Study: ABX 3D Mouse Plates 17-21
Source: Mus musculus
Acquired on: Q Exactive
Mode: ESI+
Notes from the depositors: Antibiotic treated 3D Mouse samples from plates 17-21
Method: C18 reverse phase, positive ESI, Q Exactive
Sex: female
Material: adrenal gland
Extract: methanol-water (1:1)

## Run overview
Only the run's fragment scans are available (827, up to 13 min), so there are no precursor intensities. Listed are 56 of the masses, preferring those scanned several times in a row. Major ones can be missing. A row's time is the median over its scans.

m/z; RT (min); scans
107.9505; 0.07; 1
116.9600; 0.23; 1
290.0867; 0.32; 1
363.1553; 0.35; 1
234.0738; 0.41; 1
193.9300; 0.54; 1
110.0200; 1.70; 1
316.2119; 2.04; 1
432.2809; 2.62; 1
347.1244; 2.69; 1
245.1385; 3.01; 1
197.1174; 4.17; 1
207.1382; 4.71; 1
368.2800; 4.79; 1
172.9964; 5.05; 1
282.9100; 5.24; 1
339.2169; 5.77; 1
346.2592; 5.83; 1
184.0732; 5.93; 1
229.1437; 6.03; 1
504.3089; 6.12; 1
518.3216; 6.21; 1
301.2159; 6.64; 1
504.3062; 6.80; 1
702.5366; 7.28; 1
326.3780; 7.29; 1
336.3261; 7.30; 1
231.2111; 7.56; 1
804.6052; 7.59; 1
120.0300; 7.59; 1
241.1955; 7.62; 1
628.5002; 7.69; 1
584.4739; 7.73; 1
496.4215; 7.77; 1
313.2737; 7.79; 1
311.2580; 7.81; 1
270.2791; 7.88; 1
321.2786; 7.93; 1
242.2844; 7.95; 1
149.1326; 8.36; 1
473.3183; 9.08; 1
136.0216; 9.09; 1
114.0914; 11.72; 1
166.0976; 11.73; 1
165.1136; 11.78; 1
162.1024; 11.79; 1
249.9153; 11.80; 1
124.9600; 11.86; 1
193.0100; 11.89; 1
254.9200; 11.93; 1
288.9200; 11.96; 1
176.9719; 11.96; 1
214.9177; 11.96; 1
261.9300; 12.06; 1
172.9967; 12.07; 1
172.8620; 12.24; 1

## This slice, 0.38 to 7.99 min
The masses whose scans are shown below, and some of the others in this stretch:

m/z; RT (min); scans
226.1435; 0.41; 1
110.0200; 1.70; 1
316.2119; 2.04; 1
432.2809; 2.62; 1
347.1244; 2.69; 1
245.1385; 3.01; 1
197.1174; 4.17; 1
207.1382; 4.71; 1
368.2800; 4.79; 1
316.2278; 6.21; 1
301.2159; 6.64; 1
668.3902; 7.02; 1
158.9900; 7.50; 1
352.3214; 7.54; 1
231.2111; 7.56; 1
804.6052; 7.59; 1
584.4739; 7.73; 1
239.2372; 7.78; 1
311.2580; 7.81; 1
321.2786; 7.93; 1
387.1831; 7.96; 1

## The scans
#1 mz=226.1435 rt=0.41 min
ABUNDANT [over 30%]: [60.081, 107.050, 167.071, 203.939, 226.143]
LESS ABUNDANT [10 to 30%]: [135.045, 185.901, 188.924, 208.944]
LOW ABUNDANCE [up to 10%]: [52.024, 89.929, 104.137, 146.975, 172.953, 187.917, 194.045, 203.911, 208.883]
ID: Likely formula C12H20NO3 ([M]+, ion C12H20NO3+).

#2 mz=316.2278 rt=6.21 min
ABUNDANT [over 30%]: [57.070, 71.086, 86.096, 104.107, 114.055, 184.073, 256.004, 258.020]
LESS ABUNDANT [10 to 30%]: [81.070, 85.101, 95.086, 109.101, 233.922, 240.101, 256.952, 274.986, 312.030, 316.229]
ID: Low-mass fragments fit 114.055 C5H8NO2+, 109.101 C8H13+, 104.107 C5H14NO+, 95.086 C7H11+, 86.096 C5H12N+, 85.101 C6H13+, 81.070 C6H9+, 71.086 C5H11+, 57.070 C4H9+. Possible markers: 104.107 (choline).

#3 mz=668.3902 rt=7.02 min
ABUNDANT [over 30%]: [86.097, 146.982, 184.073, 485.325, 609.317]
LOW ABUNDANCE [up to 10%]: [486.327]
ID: Ion formula probably C33H60NNaO9P+.
Peak assignments: 86.097 C5H12N+ | 146.982 C2H5NaO4P+ | 609.317 C30H51NaO9P+

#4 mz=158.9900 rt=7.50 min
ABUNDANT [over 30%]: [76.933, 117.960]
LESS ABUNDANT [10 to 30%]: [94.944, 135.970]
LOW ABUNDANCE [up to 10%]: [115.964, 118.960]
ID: Reads as inorganic or metal-containing ion.

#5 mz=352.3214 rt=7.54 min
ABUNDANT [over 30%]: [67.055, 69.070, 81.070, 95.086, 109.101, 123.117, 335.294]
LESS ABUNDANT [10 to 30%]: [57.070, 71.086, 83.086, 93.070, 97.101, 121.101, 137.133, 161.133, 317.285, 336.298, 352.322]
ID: A weak lead: FA 22:3, C22H38O2, [M+NH4]+.
Peak assignments: 57.070 C4H9+ | 67.055 C5H7+ | 69.070 C5H9+ | 71.086 C5H11+ | 81.070 C6H9+ | 83.086 C6H11+ | 93.070 C7H9+ | 95.086 C7H11+ | 97.101 C7H13+ | 109.101 C8H13+ | 121.101 C9H13+ | 123.117 C9H15+ | 137.133 C10H17+ | 161.133 C12H17+ | 317.285 C22H37O+ | 335.294 C22H39O2+ | 352.322 precursor

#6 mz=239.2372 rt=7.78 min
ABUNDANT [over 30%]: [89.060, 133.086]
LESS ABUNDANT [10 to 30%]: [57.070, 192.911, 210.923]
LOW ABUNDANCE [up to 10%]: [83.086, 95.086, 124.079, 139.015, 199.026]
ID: Ion formula C16H31O+; adduct and structure open. A better scan would help confirm this. Some main peaks are unassigned, so the spectrum may be mixed.

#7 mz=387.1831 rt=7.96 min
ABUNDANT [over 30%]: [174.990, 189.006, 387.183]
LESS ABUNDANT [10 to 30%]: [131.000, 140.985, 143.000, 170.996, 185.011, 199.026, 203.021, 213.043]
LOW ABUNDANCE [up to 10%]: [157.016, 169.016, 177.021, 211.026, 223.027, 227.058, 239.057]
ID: Reads as metal adduct ion.

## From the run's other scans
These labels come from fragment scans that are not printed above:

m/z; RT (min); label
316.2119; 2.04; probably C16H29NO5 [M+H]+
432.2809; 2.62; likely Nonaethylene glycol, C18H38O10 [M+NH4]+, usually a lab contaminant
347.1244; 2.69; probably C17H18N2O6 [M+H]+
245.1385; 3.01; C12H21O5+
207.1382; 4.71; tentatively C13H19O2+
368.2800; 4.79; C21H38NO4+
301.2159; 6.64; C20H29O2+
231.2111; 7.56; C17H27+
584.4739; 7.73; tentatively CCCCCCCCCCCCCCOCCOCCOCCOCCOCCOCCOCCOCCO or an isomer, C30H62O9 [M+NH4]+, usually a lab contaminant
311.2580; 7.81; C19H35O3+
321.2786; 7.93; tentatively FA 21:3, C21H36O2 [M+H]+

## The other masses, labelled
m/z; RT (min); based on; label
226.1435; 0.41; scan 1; probably C12H20NO3 [M]+
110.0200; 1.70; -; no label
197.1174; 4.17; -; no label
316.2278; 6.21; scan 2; no label
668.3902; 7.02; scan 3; tentatively C33H60NNaO9P+
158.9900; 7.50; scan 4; probably an inorganic or metal-containing ion
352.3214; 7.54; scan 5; tentatively FA 22:3, C22H38O2 [M+NH4]+
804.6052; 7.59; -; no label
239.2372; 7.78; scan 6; probably C16H31O+ (the spectrum may be mixed)
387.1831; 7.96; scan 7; probably a metal adduct ion